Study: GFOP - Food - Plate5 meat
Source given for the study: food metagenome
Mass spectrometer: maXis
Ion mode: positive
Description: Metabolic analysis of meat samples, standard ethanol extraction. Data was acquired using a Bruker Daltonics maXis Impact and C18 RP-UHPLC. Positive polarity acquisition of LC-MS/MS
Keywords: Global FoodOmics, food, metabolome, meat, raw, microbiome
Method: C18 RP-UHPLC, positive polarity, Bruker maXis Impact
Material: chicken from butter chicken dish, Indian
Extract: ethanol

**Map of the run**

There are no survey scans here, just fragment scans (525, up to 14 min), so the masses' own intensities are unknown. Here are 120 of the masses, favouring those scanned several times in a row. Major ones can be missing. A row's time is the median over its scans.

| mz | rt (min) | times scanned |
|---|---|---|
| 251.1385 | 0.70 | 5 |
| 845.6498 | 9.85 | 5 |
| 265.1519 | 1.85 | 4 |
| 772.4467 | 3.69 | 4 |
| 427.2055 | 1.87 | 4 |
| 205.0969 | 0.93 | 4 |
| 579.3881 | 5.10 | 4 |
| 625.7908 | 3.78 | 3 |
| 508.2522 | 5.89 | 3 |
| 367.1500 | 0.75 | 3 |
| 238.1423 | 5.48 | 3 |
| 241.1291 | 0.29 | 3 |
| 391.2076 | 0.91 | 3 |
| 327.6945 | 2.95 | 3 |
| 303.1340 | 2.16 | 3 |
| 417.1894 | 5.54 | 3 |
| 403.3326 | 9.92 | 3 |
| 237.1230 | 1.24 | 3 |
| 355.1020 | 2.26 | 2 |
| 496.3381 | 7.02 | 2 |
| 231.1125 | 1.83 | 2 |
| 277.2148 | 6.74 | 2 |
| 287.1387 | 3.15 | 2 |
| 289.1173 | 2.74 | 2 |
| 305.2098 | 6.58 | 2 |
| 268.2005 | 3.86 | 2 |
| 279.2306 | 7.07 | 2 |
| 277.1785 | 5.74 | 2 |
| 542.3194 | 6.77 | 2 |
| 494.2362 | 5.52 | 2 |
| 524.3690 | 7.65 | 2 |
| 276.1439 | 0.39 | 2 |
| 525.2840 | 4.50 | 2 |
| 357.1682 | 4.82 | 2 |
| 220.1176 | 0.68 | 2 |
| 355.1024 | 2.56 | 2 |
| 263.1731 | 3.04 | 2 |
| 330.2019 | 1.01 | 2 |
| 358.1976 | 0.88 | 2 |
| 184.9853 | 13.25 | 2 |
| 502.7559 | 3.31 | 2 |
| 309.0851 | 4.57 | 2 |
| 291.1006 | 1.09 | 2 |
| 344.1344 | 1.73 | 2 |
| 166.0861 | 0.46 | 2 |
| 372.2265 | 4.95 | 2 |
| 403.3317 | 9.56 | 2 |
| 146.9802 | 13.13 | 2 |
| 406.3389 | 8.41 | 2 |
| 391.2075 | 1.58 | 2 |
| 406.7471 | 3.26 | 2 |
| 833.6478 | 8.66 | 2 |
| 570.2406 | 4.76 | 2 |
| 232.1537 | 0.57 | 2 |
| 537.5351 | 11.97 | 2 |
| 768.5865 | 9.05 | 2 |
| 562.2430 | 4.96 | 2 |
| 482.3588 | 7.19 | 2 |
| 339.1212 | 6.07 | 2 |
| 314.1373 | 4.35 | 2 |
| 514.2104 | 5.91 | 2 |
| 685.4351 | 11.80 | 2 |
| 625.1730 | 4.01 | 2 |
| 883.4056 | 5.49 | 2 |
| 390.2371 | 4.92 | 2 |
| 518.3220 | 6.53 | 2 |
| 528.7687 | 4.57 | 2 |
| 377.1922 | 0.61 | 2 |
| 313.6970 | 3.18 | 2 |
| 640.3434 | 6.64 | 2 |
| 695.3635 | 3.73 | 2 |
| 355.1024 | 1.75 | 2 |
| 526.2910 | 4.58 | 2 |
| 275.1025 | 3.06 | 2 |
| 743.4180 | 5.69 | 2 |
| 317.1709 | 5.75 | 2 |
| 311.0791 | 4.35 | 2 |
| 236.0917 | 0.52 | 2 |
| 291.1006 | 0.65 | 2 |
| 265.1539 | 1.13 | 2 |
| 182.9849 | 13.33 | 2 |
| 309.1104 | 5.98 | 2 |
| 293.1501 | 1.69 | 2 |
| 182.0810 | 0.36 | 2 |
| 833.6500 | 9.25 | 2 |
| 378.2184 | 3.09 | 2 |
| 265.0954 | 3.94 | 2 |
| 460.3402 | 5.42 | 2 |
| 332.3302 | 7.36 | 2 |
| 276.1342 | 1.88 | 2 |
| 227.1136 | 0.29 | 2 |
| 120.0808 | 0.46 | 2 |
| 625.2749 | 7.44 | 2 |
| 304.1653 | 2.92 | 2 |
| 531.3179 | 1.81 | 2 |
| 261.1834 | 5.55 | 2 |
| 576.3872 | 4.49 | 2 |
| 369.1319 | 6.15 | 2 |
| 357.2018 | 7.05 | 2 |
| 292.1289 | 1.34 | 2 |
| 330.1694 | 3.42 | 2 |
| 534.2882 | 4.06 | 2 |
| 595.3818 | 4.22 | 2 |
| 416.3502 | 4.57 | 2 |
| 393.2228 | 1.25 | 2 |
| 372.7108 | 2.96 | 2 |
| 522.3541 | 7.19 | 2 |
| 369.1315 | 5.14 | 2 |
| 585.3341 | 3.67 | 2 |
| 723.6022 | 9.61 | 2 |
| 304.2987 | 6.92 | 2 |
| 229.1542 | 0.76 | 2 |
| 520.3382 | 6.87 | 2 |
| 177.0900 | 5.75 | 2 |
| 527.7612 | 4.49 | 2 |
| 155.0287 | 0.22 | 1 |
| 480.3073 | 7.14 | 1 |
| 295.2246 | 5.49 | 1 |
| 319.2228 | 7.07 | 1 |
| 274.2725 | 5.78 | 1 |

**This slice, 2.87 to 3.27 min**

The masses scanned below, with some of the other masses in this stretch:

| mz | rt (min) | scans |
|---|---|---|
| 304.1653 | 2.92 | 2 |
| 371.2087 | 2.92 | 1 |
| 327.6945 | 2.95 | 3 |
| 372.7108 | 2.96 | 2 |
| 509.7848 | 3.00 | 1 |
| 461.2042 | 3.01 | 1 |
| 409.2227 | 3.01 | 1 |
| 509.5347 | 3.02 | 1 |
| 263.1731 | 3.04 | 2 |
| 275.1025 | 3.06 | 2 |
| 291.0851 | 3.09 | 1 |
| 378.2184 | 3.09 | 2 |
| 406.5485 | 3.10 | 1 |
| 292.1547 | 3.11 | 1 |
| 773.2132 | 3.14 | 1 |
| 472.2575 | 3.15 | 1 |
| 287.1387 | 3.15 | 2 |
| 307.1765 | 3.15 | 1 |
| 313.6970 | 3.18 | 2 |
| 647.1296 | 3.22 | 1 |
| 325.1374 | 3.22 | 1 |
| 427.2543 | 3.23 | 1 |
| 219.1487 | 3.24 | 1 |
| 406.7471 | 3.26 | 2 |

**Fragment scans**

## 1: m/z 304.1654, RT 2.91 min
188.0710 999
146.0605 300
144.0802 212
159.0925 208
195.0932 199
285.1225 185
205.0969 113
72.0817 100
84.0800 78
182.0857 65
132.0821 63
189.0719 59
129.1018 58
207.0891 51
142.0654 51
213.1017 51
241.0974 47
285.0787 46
[M+H]+ of C16H21N3O3; a weak lead is Val-trp, CC(C)C(N)C(=O)NC(Cc1c[nH]c2ccccc12)C(=O)O or something close to it. Class: Carboxylic acids and derivatives.
Annotated peaks: m/z 72.0817 C4H10N+; m/z 84.0800 C5H10N+; m/z 129.1018 C6H13N2O+; m/z 142.0654 C10H8N+; m/z 144.0802 C10H10N+; m/z 146.0605 C9H8NO+; m/z 159.0925 C10H11N2+; m/z 188.0710 C11H10NO2+; m/z 205.0969 C11H13N2O2+ (C5H9NO lost); m/z 213.1017 C13H13N2O+ (C3H9NO2 lost); m/z 241.0974 C14H13N2O2+

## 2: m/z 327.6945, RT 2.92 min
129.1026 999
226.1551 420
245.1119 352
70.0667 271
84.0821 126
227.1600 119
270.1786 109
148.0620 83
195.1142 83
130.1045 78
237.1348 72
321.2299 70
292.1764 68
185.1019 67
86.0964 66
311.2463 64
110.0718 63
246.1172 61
By mass alone: 86.0964 C5H12N+. No formula scored well. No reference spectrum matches.

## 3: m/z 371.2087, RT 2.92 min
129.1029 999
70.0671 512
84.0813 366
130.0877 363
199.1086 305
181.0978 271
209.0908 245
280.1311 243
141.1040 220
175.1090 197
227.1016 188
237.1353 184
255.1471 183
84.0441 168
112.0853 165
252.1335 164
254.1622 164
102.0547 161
By mass alone: 129.1029 C6H13N2O+, 102.0547 C4H8NO2+, 84.0813 C5H10N+, 84.0441 C4H6NO+. No formula scored well. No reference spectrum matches.

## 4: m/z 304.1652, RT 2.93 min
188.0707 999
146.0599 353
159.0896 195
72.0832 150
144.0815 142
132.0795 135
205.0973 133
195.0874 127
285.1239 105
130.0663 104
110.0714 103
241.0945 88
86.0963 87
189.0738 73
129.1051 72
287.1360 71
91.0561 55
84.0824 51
Tentative: Val-trp (C16H21N3O3, [M+H]+), CC(C)C(N)C(=O)NC(Cc1c[nH]c2ccccc12)C(=O)O, or a close isomer. Belongs to Organic acids and derivatives > Carboxylic acids and derivatives.
Annotated peaks: m/z 86.0963 C5H12N+; m/z 110.0714 C5H8N3+; m/z 132.0795 C9H10N+; m/z 144.0815 C10H10N+; m/z 146.0599 C9H8NO+; m/z 188.0707 C11H10NO2+; m/z 205.0973 C11H13N2O2+ (C5H9NO lost); m/z 287.1360 C16H19N2O3+ (NH3 lost)

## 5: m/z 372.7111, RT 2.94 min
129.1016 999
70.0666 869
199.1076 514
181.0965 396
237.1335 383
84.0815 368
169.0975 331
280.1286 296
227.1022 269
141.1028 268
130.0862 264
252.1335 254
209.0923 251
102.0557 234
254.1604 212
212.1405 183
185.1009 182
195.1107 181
By mass alone: 141.1028 C7H13N2O+, 102.0557 C4H8NO2+, 84.0815 C5H10N+. No formula scored well. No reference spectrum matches.

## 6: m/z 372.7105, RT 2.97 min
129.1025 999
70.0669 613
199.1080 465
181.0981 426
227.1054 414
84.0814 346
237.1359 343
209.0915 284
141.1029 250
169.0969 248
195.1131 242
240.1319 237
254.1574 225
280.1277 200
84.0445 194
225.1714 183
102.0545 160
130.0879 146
By mass alone: 141.1029 C7H13N2O+, 102.0545 C4H8NO2+, 84.0814 C5H10N+, 84.0445 C4H6NO+. No formula scored well. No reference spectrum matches.

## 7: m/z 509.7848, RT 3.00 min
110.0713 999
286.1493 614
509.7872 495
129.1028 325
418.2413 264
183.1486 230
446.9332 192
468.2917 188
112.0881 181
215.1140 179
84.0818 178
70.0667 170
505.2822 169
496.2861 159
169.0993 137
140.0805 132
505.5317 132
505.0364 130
By mass alone: 129.1028 C6H13N2O+, 84.0818 C5H10N+. No formula scored well. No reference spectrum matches.

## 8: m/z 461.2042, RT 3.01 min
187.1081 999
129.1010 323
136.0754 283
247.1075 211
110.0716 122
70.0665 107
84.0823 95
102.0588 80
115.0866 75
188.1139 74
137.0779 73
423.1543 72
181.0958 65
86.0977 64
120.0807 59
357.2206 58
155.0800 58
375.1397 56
By mass alone: 120.0807 C8H10N+, 115.0866 C5H11N2O+. No formula scored well. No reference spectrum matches.

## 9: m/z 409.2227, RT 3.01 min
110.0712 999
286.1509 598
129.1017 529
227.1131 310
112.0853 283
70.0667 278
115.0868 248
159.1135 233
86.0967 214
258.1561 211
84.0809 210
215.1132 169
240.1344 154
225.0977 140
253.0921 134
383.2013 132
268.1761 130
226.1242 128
By mass alone: 115.0868 C5H11N2O+, 86.0967 C5H12N+, 84.0809 C5H10N+. No formula scored well. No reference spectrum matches.

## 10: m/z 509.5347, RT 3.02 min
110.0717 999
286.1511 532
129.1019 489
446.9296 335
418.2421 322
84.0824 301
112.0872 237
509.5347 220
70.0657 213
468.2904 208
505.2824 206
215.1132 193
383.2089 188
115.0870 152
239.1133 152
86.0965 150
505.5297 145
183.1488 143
By mass alone: 115.0870 C5H11N2O+, 86.0965 C5H12N+, 70.0657 C4H8N+. No formula scored well. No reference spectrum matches.

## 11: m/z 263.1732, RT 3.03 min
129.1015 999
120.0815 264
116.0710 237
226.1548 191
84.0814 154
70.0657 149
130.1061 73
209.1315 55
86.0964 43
By mass alone: 116.0710 C5H10NO2+, 84.0814 C5H10N+, 70.0657 C4H8N+. Ranked ion formulas (unconfirmed): C15H23N2O2+ 0.47. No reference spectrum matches.

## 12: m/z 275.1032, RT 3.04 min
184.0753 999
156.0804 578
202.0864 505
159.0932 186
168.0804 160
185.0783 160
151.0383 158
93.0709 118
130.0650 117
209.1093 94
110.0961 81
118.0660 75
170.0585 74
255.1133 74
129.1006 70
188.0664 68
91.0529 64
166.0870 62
By mass alone: 166.0870 C9H12NO2+, 156.0804 C11H10N+, 130.0650 C9H8N+, 118.0660 C8H8N+, 110.0961 C7H12N+, 93.0709 C7H9+. Ranked ion formulas (unconfirmed): C14H15N2O4+ 0.10. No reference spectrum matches.

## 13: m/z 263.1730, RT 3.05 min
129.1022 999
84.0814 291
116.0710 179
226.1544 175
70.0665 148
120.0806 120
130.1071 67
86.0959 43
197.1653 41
By mass alone: 116.0710 C5H10NO2+, 84.0814 C5H10N+. Ranked ion formulas (unconfirmed): C15H23N2O2+ 0.13. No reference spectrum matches.

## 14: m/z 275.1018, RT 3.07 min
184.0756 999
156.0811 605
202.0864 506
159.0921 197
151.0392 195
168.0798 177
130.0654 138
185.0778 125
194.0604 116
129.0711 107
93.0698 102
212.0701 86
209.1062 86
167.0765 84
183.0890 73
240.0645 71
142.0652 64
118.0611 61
Ranked ion formulas (unconfirmed): C14H15N2O4+ 0.81. Top candidate: [M+H]+ of C14H14N2O4. If C14H15N2O4+: peaks explained: 240.0645 C14H10NO3+, 212.0701 C13H10NO2+, 202.0864 C12H12NO2+, 194.0604 C13H8NO+, 184.0756 C12H10NO+, 168.0798 C12H10N+, 159.0921 C10H11N2+, 156.0811 C11H10N+, 151.0392 C8H7O3+, 142.0652 C10H8N+, 130.0654 C9H8N+, 93.0698 C7H9+. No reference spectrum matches.

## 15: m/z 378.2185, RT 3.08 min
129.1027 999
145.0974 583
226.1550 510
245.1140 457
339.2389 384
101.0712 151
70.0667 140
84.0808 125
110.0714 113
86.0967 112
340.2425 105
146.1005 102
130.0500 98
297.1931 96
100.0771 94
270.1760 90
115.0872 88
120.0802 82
By mass alone: 130.0500 C5H8NO3+, 129.1027 C6H13N2O+, 120.0802 C8H10N+, 115.0872 C5H11N2O+, 101.0712 C4H9N2O+, 86.0967 C5H12N+, 84.0808 C5H10N+. No formula scored well. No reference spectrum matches.

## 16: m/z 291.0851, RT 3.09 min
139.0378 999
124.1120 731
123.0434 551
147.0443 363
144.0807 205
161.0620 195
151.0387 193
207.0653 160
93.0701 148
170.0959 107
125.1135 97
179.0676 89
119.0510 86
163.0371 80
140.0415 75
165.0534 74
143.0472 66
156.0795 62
By mass alone: 170.0959 C12H12N+, 144.0807 C10H10N+, 93.0701 C7H9+. No formula scored well. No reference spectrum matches.

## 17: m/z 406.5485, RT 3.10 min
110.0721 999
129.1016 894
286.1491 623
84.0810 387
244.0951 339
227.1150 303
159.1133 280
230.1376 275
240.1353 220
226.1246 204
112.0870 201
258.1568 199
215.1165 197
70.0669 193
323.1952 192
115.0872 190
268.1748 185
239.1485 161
By mass alone: 115.0872 C5H11N2O+, 84.0810 C5H10N+. No formula scored well. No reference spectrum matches.

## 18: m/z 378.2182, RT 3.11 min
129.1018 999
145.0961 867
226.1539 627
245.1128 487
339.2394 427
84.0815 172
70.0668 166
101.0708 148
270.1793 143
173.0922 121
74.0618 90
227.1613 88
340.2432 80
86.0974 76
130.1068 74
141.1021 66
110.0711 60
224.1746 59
By mass alone: 145.0961 C6H13N2O2+, 101.0708 C4H9N2O+, 86.0974 C5H12N+, 84.0815 C5H10N+. No formula scored well. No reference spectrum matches.

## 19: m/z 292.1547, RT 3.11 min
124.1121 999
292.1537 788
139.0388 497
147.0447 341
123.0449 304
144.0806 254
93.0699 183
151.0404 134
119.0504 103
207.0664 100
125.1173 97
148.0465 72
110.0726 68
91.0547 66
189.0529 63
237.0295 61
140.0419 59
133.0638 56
[M+H]+ of C16H21NO4; a weak lead is COc1cc(C(=O)OC2CC3CCC(C2)N3C)ccc1O or something close to it.
Candidates for C16H21NO4 [M+H]+, with the chance of each: 33% COc1cc(C(=O)OC2CC3CCC(C2)N3C)ccc1O; 67% none of these
Annotated peaks: m/z 91.0547 C7H7+; m/z 93.0699 C7H9+; m/z 123.0449 C7H7O2+; m/z 124.1121 C8H14N+; m/z 133.0638 C9H9O+; m/z 139.0388 C7H7O3+; m/z 144.0806 C10H10N+; m/z 147.0447 C9H7O2+; m/z 189.0529 C11H9O3+; m/z 292.1537 C16H22NO4+ precursor

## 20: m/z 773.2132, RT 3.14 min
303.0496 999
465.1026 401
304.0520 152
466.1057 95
[M+H]+ of C33H40O21; a weak lead is CC1OC(OCC2OC(Oc3cc(O)c4c(=O)c(OC5OC(CO)C(O)C(O)C5O)c(-c5ccc(O)c(O)c5)oc4c3)C(O)C(O)C2O)C(O)C(O)C1O or something close to it. Class: Flavonoids.
Annotated peaks: m/z 303.0496 C15H11O7+; m/z 465.1026 C21H21O12+

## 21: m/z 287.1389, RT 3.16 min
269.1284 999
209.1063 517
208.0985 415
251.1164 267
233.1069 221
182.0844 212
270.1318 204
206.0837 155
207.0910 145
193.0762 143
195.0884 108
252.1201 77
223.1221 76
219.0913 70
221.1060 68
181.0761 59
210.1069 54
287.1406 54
Likely formula C16H18N2O3 ([M+H]+, ion C16H19N2O3+). Class: Harmala alkaloids.
Candidates for C16H18N2O3 [M+H]+, with the chance of each: 7% 5-(9H-pyrido[3,4-b]indol-1-yl)pentane-1,2,5-triol, OCC(O)CCC(O)c1nccc2c1[nH]c1ccccc12 (in silico); 5% CC(C(O)CO)C(O)c1nccc2c1[nH]c1ccccc12 (in silico); 3% OCC(O)C(O)CCc1nccc2c1[nH]c1ccccc12 (in silico); 85% none of these
Annotated peaks: m/z 181.0761 C12H9N2+; m/z 182.0844 C12H10N2+•; m/z 193.0762 C13H9N2+; m/z 195.0884 C10H13NO3+•; m/z 206.0837 C14H10N2+•; m/z 207.0910 C14H11N2+; m/z 208.0985 C14H12N2+•; m/z 209.1063 C14H13N2+ (C2H6O3 lost); m/z 219.0913 C15H11N2+; m/z 221.1060 C15H13N2+; m/z 223.1221 C15H15N2+ (CH2O2 + H2O lost); m/z 233.1069 C16H13N2+ (3 H2O lost); m/z 251.1164 C16H15N2O+ (2 H2O lost); m/z 269.1284 C16H17N2O2+ (H2O lost); m/z 287.1406 C16H19N2O3+ precursor

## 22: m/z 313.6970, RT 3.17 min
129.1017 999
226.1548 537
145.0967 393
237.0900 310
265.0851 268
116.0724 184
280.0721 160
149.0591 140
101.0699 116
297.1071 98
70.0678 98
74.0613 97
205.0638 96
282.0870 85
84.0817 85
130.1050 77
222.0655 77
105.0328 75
By mass alone: 101.0699 C4H9N2O+, 84.0817 C5H10N+. No formula scored well. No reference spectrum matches.

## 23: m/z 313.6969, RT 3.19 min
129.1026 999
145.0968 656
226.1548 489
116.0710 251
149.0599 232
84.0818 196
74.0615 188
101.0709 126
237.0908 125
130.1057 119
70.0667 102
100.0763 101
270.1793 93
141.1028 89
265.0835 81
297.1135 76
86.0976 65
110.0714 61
By mass alone: 101.0709 C4H9N2O+, 100.0763 C5H10NO+, 84.0818 C5H10N+. No formula scored well. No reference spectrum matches.

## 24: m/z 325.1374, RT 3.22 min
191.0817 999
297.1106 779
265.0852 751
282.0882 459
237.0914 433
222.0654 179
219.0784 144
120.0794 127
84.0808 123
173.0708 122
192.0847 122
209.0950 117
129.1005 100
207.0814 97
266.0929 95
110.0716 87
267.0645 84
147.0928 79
Probably not a sample metabolite as such: calcium adduct ion, CaC15H27NO2S+.

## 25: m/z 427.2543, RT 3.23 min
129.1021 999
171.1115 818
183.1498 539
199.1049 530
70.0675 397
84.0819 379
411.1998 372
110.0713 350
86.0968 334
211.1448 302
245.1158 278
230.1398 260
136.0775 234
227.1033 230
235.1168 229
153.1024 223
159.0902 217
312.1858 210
Likely formula C20H34N4O6 ([M+H]+, ion C20H35N4O6+). A better scan would help confirm this.
Candidates for C20H34N4O6 [M+H]+, with the chance of each: 5% CCC(C)C(NC(=O)C1CCCN1C(=O)C(N)C(C)O)C(=O)N1CCCC1C(=O)O (in silico); 5% CC(C)CC(NC(=O)C1CCCN1C(=O)C(N)C(C)O)C(=O)N1CCCC1C(=O)O (in silico); 90% none of these
Annotated peaks: m/z 86.0968 C5H12N+; m/z 110.0713 C5H8N3+; m/z 129.1021 C6H13N2O+; m/z 153.1024 C8H13N2O+; m/z 159.0902 C10H11N2+; m/z 171.1115 C8H15N2O2+; m/z 183.1498 C10H19N2O+; m/z 211.1448 C11H19N2O2+; m/z 227.1033 C10H15N2O4+; m/z 230.1398 C11H20NO4+

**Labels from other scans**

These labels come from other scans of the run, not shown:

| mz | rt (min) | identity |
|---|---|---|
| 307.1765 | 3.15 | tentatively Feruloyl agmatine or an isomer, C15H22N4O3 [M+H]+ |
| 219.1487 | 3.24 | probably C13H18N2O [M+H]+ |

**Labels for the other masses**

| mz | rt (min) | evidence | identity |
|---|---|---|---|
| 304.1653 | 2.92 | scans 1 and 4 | tentatively Val-trp or an isomer, C16H21N3O3 [M+H]+ |
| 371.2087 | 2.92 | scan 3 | unknown |
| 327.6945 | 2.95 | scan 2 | unknown |
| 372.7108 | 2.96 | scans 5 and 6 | unknown |
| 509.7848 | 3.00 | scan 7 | unknown |
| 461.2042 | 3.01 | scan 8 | unknown |
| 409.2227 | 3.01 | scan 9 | unknown |
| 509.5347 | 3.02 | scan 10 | unknown |
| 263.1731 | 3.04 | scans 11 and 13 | unknown |
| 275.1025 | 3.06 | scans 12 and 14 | unknown |
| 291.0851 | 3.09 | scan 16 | unknown |
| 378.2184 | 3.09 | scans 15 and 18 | unknown |
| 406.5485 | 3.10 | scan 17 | unknown |
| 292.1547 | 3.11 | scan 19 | tentatively COc1cc(C(=O)OC2CC3CCC(C2)N3C)ccc1O or an isomer, C16H21NO4 [M+H]+ |
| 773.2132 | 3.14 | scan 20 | tentatively CC1OC(OCC2OC(Oc3cc(O)c4c(=O)c(OC5OC(CO)C(O)C(O)C5O)c(-c5ccc(O)c(O)c5)oc4c3)C(O)C(O)C2O)C(O)C(O)C1O or an isomer, C33H40O21 [M+H]+ |
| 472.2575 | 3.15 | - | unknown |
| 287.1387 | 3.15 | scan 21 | probably C16H18N2O3 [M+H]+ |
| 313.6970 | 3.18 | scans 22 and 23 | unknown |
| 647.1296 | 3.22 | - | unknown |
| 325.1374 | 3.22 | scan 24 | probably a calcium adduct ion |
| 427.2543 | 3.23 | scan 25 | probably C20H34N4O6 [M+H]+ |
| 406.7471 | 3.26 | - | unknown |